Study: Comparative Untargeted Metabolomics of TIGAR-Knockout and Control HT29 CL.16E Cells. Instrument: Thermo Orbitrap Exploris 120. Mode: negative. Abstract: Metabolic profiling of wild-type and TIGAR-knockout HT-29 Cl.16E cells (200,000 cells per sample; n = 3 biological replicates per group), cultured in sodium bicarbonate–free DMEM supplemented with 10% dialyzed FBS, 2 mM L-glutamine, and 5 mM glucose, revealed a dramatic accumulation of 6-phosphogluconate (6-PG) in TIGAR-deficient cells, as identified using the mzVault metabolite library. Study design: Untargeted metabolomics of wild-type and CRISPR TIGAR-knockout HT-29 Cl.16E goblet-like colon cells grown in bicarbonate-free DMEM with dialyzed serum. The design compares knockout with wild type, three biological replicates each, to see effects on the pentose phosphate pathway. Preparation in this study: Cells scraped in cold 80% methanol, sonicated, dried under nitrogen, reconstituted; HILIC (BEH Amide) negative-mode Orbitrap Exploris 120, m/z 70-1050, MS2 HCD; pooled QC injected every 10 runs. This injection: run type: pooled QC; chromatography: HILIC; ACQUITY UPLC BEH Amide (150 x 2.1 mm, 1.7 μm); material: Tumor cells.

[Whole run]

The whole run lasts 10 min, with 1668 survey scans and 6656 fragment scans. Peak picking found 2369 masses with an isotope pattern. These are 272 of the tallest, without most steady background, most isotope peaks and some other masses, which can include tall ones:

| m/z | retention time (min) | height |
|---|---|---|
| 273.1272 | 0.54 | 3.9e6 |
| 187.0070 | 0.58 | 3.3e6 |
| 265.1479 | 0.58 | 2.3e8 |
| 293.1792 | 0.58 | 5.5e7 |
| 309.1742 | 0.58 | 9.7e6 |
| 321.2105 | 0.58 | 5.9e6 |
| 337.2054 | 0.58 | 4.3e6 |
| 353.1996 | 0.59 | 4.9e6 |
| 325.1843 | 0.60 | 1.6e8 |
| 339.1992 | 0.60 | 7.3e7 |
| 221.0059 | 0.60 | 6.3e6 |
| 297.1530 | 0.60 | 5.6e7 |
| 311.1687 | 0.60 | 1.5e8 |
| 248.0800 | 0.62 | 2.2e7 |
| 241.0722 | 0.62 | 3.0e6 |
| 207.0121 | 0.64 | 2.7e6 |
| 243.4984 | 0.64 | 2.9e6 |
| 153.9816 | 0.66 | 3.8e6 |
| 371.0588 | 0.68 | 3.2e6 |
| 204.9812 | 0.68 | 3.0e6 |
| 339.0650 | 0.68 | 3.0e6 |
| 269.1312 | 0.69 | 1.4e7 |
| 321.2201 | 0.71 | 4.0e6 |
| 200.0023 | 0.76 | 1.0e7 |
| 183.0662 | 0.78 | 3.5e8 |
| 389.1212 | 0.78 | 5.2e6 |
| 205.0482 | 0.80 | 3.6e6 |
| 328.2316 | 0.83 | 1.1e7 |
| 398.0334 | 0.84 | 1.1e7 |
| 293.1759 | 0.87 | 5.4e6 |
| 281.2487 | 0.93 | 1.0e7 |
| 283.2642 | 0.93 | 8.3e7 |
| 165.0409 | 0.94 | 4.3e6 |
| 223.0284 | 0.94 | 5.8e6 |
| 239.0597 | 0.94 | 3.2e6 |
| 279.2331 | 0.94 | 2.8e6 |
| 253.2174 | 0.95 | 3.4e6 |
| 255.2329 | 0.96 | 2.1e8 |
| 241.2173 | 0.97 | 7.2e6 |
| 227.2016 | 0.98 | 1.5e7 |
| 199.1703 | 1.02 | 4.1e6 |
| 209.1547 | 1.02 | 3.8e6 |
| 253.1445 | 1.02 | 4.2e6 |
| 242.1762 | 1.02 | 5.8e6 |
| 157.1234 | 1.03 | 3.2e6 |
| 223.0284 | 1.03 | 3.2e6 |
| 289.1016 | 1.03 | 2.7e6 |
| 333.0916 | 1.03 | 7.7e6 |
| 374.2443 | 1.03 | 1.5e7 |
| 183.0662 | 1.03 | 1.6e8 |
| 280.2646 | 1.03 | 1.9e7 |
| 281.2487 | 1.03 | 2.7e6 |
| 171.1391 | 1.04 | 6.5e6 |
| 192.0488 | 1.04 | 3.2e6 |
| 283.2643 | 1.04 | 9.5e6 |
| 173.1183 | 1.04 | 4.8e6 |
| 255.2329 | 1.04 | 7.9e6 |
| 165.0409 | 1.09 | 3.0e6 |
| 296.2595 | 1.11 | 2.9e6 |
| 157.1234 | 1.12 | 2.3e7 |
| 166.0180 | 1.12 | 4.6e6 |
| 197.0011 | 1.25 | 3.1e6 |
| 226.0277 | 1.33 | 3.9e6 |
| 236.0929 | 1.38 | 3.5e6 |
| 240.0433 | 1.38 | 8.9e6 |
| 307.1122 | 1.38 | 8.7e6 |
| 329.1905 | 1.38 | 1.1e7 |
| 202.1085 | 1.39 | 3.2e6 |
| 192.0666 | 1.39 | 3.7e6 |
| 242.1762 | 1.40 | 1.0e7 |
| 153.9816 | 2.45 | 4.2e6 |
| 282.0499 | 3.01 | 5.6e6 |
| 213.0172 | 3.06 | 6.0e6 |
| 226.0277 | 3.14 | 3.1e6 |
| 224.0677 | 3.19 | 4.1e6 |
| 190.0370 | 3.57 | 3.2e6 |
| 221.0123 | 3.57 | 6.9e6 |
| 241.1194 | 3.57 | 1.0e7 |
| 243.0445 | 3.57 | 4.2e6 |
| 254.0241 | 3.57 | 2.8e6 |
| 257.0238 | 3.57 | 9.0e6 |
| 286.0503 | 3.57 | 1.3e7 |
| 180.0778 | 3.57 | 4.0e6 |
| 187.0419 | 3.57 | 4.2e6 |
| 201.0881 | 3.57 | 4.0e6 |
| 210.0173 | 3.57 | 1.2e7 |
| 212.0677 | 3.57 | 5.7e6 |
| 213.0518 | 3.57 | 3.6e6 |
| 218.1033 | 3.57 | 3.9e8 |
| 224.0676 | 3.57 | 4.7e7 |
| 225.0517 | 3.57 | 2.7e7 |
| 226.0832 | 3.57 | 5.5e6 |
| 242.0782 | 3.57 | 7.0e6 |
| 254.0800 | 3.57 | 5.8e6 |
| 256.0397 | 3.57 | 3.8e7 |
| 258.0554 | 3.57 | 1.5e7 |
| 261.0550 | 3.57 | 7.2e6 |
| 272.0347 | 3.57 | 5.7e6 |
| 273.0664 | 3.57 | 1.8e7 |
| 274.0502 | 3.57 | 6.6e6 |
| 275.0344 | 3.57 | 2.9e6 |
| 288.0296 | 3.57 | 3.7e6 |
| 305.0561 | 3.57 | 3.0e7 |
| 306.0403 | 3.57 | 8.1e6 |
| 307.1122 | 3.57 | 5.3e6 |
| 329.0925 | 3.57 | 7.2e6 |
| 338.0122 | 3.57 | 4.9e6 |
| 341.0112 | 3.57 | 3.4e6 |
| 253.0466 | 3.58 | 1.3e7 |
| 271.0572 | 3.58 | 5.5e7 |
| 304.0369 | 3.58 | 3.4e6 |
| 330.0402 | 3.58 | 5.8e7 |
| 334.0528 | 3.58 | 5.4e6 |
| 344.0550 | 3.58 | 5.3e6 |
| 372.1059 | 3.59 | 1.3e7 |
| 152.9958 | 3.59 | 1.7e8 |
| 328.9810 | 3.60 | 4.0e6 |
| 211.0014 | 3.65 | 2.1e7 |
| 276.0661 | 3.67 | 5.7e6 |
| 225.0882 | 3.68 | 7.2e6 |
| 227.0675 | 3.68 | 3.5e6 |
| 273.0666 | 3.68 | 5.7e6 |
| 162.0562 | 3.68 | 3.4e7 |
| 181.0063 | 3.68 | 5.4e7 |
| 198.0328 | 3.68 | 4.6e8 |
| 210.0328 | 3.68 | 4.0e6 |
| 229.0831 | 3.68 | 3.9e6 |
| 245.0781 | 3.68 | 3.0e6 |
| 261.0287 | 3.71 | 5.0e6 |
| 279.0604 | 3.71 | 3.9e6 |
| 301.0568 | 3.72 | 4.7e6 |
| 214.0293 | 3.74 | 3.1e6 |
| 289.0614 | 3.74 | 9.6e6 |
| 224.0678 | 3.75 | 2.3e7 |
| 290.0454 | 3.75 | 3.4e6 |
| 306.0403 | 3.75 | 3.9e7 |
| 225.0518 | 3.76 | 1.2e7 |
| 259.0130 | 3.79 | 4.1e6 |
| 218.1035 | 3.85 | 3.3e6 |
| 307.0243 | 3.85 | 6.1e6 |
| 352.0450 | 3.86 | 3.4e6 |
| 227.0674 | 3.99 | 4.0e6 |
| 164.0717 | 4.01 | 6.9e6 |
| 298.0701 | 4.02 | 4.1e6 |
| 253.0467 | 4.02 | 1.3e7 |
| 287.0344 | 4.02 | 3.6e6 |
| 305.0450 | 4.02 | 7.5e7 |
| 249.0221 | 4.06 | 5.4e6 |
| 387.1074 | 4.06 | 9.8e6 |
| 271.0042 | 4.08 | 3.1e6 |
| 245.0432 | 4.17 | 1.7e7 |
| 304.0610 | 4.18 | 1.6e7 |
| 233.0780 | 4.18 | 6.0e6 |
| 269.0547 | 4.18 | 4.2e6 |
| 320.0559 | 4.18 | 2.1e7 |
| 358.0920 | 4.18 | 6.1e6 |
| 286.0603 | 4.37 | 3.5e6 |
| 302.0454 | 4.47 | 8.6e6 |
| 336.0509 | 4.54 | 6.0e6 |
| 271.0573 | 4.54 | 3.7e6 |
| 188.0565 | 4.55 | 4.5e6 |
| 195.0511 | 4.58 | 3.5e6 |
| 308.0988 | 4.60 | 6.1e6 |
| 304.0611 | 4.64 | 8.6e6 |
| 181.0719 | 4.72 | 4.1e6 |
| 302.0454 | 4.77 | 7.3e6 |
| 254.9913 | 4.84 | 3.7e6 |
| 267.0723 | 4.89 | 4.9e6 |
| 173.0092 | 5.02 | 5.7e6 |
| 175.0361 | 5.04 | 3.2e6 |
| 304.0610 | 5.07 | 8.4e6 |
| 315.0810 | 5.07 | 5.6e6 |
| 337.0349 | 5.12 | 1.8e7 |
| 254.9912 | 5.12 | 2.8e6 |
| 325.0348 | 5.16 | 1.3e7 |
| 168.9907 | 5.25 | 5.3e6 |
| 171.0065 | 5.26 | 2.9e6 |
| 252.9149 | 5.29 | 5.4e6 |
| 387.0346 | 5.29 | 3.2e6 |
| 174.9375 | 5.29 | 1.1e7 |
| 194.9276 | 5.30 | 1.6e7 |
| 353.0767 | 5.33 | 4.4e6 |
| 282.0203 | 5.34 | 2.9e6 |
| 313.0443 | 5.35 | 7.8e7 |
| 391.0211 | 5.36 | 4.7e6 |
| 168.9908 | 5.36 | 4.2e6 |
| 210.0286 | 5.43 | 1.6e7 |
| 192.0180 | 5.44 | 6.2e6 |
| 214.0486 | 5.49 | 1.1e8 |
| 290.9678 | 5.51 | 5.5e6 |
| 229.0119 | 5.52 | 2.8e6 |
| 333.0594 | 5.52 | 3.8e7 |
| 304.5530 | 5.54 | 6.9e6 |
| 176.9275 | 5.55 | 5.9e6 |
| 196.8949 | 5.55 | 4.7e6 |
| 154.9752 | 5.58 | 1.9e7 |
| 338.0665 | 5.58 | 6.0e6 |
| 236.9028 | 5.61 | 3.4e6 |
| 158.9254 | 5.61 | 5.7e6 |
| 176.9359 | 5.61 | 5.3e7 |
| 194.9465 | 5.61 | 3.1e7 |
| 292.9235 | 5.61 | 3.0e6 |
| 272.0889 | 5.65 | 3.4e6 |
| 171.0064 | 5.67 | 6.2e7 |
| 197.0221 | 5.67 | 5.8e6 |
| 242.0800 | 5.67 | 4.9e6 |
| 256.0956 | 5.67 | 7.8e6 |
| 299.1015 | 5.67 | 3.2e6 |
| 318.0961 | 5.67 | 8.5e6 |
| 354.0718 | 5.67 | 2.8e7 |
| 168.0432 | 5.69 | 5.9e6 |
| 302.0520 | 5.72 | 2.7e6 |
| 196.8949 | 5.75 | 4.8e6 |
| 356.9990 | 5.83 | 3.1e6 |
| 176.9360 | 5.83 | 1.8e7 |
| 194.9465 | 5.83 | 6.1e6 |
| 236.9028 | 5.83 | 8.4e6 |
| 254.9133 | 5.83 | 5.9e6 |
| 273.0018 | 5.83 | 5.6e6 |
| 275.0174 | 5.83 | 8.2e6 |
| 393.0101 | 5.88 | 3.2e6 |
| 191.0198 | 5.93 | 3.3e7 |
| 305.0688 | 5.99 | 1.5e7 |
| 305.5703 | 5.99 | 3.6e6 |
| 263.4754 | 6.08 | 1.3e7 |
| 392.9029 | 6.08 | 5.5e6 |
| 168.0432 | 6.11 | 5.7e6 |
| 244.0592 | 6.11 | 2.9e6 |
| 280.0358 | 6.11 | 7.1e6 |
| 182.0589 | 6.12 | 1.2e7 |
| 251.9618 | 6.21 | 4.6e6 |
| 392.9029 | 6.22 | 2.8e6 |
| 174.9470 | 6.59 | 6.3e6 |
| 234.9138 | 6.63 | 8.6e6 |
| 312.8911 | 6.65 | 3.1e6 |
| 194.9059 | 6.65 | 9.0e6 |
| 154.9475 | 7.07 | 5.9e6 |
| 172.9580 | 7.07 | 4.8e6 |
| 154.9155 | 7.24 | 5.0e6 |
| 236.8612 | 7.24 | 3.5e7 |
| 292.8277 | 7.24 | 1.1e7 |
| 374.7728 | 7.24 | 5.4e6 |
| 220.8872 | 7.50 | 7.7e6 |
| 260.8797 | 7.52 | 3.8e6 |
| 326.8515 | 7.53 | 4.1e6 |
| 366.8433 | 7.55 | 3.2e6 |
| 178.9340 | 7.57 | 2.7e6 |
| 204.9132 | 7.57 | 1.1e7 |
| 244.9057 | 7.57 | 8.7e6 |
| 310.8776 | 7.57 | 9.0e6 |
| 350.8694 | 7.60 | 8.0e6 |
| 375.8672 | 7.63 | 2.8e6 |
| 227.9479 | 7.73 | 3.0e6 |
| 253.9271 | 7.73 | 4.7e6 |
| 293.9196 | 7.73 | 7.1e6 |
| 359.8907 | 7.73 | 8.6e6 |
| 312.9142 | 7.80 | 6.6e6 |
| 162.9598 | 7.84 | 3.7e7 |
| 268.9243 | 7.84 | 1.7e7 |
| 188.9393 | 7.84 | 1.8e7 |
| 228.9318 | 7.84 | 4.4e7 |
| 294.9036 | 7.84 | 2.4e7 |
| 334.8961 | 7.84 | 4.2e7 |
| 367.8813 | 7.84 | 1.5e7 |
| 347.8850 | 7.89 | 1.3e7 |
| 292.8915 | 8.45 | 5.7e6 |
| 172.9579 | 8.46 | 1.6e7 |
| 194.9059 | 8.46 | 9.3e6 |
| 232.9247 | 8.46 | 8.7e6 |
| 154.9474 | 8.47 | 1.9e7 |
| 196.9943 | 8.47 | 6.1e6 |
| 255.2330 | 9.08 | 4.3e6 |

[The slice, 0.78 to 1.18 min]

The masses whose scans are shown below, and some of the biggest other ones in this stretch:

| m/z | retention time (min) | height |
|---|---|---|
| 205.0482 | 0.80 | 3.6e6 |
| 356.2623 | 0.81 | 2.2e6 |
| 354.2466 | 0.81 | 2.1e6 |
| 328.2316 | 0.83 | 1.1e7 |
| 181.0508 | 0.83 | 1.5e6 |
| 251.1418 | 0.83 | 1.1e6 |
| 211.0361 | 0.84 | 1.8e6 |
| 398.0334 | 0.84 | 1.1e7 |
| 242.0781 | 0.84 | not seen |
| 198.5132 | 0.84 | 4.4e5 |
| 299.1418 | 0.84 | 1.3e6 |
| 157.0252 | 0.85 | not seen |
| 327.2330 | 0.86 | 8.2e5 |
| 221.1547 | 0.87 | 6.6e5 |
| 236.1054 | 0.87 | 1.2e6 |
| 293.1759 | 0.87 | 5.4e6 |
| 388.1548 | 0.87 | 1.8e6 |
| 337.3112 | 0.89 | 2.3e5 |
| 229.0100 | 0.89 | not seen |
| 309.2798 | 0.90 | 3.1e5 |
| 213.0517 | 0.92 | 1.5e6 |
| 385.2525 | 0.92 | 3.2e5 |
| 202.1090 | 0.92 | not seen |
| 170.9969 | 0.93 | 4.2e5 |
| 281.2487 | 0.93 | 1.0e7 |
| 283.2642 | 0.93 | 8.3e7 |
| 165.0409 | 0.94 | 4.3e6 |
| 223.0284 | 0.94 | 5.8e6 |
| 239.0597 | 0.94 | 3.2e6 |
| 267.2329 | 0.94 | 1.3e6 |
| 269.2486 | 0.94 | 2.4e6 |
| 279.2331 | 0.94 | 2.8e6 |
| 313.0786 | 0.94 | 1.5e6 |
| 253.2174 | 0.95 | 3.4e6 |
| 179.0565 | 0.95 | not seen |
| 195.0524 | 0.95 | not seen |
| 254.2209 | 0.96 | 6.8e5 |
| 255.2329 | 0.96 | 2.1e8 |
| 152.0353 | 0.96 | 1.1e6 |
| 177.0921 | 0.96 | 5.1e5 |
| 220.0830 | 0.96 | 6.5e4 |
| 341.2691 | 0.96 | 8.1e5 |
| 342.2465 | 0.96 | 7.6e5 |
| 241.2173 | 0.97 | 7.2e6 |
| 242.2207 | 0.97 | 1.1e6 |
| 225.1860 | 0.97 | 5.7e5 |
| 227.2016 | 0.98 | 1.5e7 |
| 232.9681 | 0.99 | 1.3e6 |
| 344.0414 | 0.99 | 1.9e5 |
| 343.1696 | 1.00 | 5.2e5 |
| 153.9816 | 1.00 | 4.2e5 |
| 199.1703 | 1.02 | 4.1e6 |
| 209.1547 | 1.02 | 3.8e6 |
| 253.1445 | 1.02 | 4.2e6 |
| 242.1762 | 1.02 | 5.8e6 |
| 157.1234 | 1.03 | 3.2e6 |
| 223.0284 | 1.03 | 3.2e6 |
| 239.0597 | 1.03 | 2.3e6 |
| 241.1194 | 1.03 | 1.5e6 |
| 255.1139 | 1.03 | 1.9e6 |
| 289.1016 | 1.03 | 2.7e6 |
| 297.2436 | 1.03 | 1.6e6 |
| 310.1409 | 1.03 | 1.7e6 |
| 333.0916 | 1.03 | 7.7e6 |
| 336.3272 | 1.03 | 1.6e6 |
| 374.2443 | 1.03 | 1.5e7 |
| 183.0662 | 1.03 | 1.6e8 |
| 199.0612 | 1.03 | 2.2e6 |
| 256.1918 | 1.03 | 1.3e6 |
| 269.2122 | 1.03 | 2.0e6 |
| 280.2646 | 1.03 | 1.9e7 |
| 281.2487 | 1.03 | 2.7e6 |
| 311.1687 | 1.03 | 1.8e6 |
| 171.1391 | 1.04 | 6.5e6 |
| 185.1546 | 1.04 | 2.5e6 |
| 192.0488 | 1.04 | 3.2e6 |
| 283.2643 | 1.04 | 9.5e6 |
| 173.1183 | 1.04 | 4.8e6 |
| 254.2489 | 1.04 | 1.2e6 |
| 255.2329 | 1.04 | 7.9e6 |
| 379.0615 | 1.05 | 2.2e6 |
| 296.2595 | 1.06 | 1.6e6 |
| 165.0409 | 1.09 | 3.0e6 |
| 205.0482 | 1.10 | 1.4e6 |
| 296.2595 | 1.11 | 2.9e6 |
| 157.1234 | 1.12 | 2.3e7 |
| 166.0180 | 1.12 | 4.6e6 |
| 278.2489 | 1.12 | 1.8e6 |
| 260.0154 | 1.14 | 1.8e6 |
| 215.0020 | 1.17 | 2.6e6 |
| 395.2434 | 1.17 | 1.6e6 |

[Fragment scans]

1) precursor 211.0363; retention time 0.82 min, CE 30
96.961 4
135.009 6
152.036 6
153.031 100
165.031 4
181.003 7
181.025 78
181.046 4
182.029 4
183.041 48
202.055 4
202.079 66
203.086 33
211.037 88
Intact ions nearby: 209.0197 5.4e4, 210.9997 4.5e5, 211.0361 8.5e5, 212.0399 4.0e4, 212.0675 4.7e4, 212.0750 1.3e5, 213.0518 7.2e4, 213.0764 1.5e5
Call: Ion C8H7N2O5-, likely [M-H]- of C8H8N2O5; structure open. Estimated probability 0.95.
Fragment ions: 211.037 = C8H7N2O5- (precursor); 183.041 = C7H7N2O4- loss of CO; 181.025 = C7H5N2O4- loss of CH2O; 165.031 = C7H5N2O3- loss of CH2O2; 153.031 = C6H5N2O3- loss of C2H2O2; 152.036 = C7H6NO3- loss of CHNO2

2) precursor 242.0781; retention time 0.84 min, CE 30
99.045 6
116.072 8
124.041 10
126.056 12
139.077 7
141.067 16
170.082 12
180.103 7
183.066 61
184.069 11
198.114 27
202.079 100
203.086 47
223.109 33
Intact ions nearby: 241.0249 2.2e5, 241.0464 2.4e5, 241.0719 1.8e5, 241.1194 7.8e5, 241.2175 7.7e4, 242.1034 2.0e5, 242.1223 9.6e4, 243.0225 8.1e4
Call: Tentative composition C9H12N3O5-. A better scan would help confirm this. Some main peaks are unassigned, so the spectrum may be mixed.

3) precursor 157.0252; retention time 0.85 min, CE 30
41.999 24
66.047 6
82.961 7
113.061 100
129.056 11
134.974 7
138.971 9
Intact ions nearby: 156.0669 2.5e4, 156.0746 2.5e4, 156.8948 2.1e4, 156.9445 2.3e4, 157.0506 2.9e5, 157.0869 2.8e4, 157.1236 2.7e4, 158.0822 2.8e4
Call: Composition C5H5N2O4-; not identified further.

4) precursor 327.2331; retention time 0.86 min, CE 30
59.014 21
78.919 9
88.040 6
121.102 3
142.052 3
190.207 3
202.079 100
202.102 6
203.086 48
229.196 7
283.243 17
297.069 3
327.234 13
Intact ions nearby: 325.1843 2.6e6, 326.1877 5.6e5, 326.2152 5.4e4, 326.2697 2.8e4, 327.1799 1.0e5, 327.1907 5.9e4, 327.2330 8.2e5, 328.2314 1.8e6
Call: Tentative composition C22H31O2-. The call may need more than this one scan.

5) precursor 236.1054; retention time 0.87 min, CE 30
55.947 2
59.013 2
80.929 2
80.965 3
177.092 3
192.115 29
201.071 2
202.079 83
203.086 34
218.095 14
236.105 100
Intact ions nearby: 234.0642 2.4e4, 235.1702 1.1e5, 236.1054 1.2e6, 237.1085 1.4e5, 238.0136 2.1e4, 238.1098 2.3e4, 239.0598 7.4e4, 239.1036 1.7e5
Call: Neutral losses: H2O to 218.095, CO2 to 192.115.

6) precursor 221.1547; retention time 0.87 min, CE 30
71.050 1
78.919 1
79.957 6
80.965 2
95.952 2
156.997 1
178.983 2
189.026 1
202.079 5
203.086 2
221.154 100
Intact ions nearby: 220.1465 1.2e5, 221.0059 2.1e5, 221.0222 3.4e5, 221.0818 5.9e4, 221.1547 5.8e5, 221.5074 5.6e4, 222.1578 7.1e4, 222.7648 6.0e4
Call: Composition C14H21O2-; not identified further. Possibly formed in the source. The spectrum may be mixed.

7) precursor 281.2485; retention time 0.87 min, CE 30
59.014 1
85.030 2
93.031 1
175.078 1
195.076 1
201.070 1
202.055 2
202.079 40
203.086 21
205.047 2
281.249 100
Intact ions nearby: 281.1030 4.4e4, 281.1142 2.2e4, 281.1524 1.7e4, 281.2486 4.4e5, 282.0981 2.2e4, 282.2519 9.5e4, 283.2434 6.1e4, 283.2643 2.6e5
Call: Composition C18H33O2-; not identified further.

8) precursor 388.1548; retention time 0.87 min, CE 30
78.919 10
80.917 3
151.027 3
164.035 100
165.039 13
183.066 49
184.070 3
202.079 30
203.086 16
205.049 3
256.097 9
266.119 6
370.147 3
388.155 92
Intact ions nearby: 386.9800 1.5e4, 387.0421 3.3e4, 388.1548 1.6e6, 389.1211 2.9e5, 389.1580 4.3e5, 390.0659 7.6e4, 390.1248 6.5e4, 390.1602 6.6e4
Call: Tentative formulas, best first: C16H26N3O6S- 0.62; C24H22NO4- 0.38. If right, neutral C16H27N3O6S, [M-H]-. If C16H26N3O6S-: fragment formulas: 183.066 C9H11O4-, 164.035 C8H6NO3-.

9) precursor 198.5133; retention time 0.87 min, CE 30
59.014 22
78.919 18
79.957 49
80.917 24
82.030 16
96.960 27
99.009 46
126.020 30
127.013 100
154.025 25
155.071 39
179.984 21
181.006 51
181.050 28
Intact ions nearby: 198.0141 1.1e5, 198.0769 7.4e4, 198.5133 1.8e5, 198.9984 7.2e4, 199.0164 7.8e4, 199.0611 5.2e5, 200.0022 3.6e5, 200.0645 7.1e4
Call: Unknown. The spectrum may be mixed.

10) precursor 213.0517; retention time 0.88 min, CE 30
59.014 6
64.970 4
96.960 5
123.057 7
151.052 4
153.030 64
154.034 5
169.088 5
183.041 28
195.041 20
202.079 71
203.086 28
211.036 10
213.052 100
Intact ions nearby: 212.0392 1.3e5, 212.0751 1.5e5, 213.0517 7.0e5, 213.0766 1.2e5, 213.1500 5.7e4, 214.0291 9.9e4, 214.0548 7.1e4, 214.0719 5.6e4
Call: Composition C8H9N2O5-; not identified further. Estimated probability 0.93.
Fragment ions: 213.052 = C8H9N2O5- (precursor); 195.041 = C8H7N2O4- loss of H2O; 183.041 = C7H7N2O4- loss of CH2O; 153.030 = C6H5N2O3- loss of C2H4O2; 151.052 = C7H7N2O2- loss of CH2O3; 123.057 = C6H7N2O- loss of C2H2O4; 59.014 = C2H3O2- loss of C6H6N2O3

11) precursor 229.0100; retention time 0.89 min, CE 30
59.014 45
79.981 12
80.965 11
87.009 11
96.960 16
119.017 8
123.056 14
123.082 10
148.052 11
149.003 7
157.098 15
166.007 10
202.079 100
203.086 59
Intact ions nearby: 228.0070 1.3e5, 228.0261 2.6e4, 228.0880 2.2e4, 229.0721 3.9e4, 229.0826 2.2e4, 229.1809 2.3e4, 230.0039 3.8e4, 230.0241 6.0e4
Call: Tentative composition C7H5N2O7-. Another ion of the same compound would help confirm this. Some main peaks are unassigned, so the spectrum may be mixed.

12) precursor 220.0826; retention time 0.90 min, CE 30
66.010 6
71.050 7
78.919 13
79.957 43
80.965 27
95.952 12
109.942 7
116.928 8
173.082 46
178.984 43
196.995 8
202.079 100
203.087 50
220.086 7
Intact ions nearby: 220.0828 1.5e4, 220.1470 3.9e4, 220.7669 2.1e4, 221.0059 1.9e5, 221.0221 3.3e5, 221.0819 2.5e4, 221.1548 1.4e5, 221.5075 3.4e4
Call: By mass alone: 173.082 C8H13O4-, 71.050 C4H7O-. The spectrum may be mixed.

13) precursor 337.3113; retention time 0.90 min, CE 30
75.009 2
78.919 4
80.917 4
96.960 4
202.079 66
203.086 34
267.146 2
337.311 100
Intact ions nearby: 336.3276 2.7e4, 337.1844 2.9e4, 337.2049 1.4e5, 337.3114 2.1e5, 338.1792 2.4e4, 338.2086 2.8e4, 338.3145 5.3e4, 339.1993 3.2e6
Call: Composition C22H41O2-; not identified further.

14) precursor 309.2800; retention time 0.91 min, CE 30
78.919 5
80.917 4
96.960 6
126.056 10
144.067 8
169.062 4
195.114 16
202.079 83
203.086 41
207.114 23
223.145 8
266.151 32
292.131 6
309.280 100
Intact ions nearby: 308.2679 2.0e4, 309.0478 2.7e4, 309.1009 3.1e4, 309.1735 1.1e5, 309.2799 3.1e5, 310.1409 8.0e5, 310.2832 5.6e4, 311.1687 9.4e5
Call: Tentative composition C20H37O2-. Some main peaks are unassigned, so the spectrum may be mixed.

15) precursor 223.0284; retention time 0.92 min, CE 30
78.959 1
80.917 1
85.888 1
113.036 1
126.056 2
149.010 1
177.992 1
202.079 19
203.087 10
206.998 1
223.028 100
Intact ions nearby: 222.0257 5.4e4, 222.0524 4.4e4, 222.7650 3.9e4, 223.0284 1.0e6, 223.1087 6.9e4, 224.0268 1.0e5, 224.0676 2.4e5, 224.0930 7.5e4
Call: No annotation.

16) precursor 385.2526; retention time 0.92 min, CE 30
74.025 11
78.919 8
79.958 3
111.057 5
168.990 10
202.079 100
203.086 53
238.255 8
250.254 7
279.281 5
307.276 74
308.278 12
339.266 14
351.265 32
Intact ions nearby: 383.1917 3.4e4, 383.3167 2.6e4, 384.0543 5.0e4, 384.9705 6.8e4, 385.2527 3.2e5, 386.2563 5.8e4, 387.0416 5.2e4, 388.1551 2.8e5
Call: Tentative formulas, best first: C20H37N2O3S- 0.27. Neutral losses: H2S to 351.265. By mass alone: 74.025 C2H4NO2-.

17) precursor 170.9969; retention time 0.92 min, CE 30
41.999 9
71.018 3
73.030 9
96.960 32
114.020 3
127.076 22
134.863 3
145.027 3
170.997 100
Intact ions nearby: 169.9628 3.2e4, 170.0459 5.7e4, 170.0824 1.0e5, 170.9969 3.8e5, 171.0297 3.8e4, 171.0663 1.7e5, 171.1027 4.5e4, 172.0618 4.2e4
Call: Composition C3H7O6S-; not identified further. Another ion of the same compound would help confirm this. Estimated probability 0.93.
Fragment ions: 170.997 = C3H7O6S- (precursor); 96.960 = HO4S- loss of C3H6O2; 73.030 = C3H5O2- loss of H2O4S

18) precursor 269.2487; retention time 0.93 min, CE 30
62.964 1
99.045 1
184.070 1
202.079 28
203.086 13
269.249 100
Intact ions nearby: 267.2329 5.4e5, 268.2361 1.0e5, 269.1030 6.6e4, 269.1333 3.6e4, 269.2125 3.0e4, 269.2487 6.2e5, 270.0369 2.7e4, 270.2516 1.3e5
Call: Tentative composition C17H33O2-.

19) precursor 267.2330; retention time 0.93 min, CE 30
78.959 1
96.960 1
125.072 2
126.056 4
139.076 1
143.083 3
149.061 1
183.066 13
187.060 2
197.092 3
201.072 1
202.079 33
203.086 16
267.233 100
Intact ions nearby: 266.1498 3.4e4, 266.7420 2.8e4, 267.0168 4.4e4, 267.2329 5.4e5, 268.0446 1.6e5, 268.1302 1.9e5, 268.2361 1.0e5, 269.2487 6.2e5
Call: No confident match or formula.

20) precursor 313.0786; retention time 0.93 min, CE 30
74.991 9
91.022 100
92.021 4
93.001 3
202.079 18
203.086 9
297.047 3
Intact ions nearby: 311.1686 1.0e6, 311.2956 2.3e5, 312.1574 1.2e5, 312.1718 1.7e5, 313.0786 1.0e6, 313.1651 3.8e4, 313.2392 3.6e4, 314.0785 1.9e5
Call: Tentative formulas, best first: C11H21O6S2- 0.29.

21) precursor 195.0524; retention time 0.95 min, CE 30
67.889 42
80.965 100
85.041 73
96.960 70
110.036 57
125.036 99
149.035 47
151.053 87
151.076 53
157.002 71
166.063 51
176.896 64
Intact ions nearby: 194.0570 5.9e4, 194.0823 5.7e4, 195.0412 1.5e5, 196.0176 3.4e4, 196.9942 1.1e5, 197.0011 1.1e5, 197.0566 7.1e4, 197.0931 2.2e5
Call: Tentative composition C7H7N4O3-.

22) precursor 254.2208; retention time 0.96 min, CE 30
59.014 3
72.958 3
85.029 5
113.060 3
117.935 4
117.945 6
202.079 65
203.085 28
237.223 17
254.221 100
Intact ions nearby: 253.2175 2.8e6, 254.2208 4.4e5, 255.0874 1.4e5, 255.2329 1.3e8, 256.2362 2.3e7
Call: Composition C16H29O2-; not identified further. The selected precursor is its M+1 isotope peak.

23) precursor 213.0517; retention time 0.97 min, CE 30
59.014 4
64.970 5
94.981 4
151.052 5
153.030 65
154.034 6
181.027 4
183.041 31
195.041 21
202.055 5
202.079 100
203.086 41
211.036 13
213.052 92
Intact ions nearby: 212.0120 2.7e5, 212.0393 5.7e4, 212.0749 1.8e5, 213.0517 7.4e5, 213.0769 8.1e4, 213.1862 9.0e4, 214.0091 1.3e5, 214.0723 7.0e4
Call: Composition C8H9N2O5-; not identified further.

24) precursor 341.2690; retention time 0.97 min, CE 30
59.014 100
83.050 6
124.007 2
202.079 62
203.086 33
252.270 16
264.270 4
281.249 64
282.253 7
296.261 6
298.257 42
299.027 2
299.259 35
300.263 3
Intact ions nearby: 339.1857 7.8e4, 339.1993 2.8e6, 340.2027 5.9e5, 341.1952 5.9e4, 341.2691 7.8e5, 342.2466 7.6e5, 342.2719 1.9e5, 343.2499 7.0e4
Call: Tentative composition C20H37O4-. Another ion of the same compound would help confirm this. Estimated probability 0.87.
Fragment ions: 299.259 = C18H35O3- loss of C2H2O; 281.249 = C18H33O2- loss of C2H4O2; 83.050 = C5H7O-; 59.014 = C2H3O2-

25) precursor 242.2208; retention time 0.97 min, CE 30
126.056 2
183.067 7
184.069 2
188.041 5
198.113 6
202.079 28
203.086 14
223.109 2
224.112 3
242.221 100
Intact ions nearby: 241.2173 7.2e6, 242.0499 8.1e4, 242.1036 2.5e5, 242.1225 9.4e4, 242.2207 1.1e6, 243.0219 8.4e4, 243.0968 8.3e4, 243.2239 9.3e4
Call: Composition C15H29O2-; not identified further. The selected precursor is its M+1 isotope peak.

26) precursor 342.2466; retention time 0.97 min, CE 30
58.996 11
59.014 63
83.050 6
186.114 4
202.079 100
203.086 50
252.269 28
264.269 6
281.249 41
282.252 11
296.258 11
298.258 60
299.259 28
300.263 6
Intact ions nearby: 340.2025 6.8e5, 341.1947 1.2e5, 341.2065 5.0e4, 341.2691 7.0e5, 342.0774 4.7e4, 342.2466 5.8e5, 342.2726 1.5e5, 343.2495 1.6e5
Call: Neutral losses: CO2 to 298.258. By mass alone: 83.050 C5H7O-, 59.014 C2H3O2-.

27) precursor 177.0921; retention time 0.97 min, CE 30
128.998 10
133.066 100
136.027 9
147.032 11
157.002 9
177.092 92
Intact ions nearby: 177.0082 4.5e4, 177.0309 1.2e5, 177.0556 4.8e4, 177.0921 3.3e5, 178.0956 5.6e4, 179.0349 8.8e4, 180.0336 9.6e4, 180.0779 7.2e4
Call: Ion C11H13O2-, likely [M-H]- of C11H14O2; structure open. Estimated probability 0.98.
Fragment ions: 177.092 = C11H13O2- (precursor); 133.066 = C9H9O- loss of C2H4O

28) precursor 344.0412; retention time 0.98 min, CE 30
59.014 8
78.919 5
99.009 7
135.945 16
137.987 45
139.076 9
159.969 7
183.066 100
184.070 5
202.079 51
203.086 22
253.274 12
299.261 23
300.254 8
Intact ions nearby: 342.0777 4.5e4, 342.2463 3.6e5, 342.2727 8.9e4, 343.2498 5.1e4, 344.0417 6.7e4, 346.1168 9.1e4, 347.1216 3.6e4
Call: By mass alone: 139.076 C8H11O2-, 99.009 C4H3O3-, 59.014 C2H3O2-.

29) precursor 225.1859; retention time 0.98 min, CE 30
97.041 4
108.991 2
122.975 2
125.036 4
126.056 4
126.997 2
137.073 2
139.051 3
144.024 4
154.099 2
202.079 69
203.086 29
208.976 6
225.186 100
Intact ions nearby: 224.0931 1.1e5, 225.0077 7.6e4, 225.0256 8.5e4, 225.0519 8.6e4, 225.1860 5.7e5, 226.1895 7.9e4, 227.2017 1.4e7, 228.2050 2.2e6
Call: Composition C14H25O2-; not identified further.

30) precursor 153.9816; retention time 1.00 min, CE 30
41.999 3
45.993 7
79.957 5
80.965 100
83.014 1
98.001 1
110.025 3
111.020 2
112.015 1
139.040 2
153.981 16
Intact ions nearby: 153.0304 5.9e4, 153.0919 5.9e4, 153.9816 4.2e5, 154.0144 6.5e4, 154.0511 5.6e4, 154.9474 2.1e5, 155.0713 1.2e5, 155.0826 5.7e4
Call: Ion C2H4NO5S-, likely [M-H]- of C2H5NO5S; structure open. Estimated probability 0.99. Class: Organic sulfonic acids and derivatives.
Candidates for C2H5NO5S [M-H]-, with the chance of each: 2-nitroethanesulfonic acid, O=[N+]([O-])CCS(=O)(=O)O, p=0.58; other, p=0.42
Fragment ions: 153.981 = C2H4NO5S- (precursor); 80.965 = HO3S- loss of C2H3NO2

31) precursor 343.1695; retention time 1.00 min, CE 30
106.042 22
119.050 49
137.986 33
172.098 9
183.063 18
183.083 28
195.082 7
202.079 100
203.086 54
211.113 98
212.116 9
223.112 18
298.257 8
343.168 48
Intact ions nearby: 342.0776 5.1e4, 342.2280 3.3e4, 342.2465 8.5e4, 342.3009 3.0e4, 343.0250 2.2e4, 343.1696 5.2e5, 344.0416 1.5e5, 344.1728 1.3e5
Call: Tentative formulas, best first: C24H23O2- 0.23. By mass alone: 172.098 C8H14NO3-.

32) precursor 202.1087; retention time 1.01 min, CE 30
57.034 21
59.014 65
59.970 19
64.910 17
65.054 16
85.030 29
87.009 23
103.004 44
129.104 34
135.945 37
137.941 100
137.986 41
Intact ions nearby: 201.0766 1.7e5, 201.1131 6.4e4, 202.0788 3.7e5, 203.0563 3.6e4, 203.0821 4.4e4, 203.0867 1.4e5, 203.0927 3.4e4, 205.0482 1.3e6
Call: Tentative composition C9H16NO4-. The call may need more than this one scan.

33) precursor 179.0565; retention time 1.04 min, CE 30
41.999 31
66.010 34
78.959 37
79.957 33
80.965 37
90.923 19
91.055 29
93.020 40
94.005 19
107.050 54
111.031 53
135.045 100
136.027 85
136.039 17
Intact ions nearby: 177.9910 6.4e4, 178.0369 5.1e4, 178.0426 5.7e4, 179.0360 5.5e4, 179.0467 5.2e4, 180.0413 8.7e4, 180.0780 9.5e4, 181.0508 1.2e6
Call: No annotation.

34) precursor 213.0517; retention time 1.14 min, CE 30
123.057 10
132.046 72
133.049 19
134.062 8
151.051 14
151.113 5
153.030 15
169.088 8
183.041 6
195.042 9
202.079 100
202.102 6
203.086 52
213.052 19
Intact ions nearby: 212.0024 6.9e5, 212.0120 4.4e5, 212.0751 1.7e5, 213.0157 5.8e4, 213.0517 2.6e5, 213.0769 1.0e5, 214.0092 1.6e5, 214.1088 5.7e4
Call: Composition C8H9N2O5-; not identified further. A better scan would help confirm this. The spectrum may be mixed.

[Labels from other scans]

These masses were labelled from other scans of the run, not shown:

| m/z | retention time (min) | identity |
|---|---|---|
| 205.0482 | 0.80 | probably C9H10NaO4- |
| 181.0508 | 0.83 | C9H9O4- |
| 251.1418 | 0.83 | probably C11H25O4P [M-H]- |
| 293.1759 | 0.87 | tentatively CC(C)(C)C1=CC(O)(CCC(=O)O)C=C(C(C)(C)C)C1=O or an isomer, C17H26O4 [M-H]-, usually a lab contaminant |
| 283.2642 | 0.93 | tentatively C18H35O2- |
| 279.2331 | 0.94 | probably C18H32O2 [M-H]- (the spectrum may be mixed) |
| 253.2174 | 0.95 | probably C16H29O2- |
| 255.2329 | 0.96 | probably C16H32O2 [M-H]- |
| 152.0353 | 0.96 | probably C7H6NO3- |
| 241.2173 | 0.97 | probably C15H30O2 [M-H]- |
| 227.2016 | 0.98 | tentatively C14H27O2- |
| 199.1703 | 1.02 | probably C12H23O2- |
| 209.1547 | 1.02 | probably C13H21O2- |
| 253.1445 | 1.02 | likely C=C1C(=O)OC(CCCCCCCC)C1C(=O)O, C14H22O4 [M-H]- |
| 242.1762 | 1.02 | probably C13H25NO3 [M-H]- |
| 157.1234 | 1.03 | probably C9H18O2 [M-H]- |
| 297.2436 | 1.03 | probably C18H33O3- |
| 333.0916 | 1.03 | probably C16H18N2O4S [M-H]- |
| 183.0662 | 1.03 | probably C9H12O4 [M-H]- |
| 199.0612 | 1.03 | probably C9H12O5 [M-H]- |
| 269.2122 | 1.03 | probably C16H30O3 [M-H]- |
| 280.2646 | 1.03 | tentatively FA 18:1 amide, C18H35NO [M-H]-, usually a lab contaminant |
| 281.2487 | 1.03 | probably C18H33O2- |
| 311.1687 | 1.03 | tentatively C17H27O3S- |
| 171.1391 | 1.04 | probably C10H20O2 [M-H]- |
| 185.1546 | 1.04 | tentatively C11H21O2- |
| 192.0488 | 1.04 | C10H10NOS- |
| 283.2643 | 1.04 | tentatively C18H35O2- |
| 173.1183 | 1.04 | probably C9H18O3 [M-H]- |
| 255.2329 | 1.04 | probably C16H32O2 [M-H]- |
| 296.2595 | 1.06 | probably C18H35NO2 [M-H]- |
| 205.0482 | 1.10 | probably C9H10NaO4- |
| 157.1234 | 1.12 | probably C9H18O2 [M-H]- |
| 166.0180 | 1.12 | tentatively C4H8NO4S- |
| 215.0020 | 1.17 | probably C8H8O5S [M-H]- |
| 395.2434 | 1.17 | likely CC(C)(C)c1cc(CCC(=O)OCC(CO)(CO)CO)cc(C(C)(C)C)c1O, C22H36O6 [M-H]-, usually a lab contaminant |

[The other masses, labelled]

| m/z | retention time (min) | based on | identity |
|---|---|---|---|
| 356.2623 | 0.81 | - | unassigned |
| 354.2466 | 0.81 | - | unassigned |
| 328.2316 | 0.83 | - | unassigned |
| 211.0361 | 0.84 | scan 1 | probably C8H8N2O5 [M-H]- |
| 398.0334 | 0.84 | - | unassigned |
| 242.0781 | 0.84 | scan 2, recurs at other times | tentatively C9H12N3O5- (the spectrum may be mixed) (not in the survey scan, so doubtful) (perhaps background, or a peak's tail) |
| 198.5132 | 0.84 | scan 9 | unassigned |
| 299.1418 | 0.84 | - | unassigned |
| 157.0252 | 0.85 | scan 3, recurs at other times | probably C5H5N2O4- (not in the survey scan, so doubtful) (perhaps background, or a peak's tail) |
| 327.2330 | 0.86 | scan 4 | tentatively C22H31O2- |
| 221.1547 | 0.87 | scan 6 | probably C14H21O2- (the spectrum may be mixed) |
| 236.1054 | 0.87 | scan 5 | unassigned |
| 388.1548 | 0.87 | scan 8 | unassigned |
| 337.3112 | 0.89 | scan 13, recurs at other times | probably C22H41O2- (perhaps background, or a peak's tail) |
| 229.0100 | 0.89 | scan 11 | tentatively C7H5N2O7- (the spectrum may be mixed) (not in the survey scan, so doubtful) |
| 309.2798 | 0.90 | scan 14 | tentatively C20H37O2- (the spectrum may be mixed) |
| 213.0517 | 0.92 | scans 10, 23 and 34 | C8H9N2O5- |
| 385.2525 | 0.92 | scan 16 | unassigned |
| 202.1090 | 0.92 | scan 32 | tentatively C9H16NO4- (not in the survey scan, so doubtful) |
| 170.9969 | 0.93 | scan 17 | probably C3H7O6S- |
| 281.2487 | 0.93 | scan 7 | probably C18H33O2- |
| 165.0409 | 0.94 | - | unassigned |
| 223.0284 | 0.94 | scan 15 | unassigned |
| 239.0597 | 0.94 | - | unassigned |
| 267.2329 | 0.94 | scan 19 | unassigned |
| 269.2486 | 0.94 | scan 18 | tentatively C17H33O2- |
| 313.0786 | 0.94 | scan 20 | unassigned |
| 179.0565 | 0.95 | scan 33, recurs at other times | unassigned (perhaps background, or a peak's tail) |
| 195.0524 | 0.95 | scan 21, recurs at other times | tentatively C7H7N4O3- (not in the survey scan, so doubtful) (perhaps background, or a peak's tail) |
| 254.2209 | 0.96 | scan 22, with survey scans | probably an isotope peak of 253.2174 |
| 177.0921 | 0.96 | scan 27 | probably C11H14O2 [M-H]- |
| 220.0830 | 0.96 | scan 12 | unassigned |
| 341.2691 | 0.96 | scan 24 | tentatively C20H37O4- |
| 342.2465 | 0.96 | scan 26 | unassigned |
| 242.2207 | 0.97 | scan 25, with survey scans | probably an isotope peak of 241.2173 |
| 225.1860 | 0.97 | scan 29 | probably C14H25O2- |
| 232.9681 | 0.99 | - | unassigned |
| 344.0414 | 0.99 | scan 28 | unassigned |
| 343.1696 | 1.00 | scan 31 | unassigned |
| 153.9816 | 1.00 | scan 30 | probably C2H5NO5S [M-H]- |
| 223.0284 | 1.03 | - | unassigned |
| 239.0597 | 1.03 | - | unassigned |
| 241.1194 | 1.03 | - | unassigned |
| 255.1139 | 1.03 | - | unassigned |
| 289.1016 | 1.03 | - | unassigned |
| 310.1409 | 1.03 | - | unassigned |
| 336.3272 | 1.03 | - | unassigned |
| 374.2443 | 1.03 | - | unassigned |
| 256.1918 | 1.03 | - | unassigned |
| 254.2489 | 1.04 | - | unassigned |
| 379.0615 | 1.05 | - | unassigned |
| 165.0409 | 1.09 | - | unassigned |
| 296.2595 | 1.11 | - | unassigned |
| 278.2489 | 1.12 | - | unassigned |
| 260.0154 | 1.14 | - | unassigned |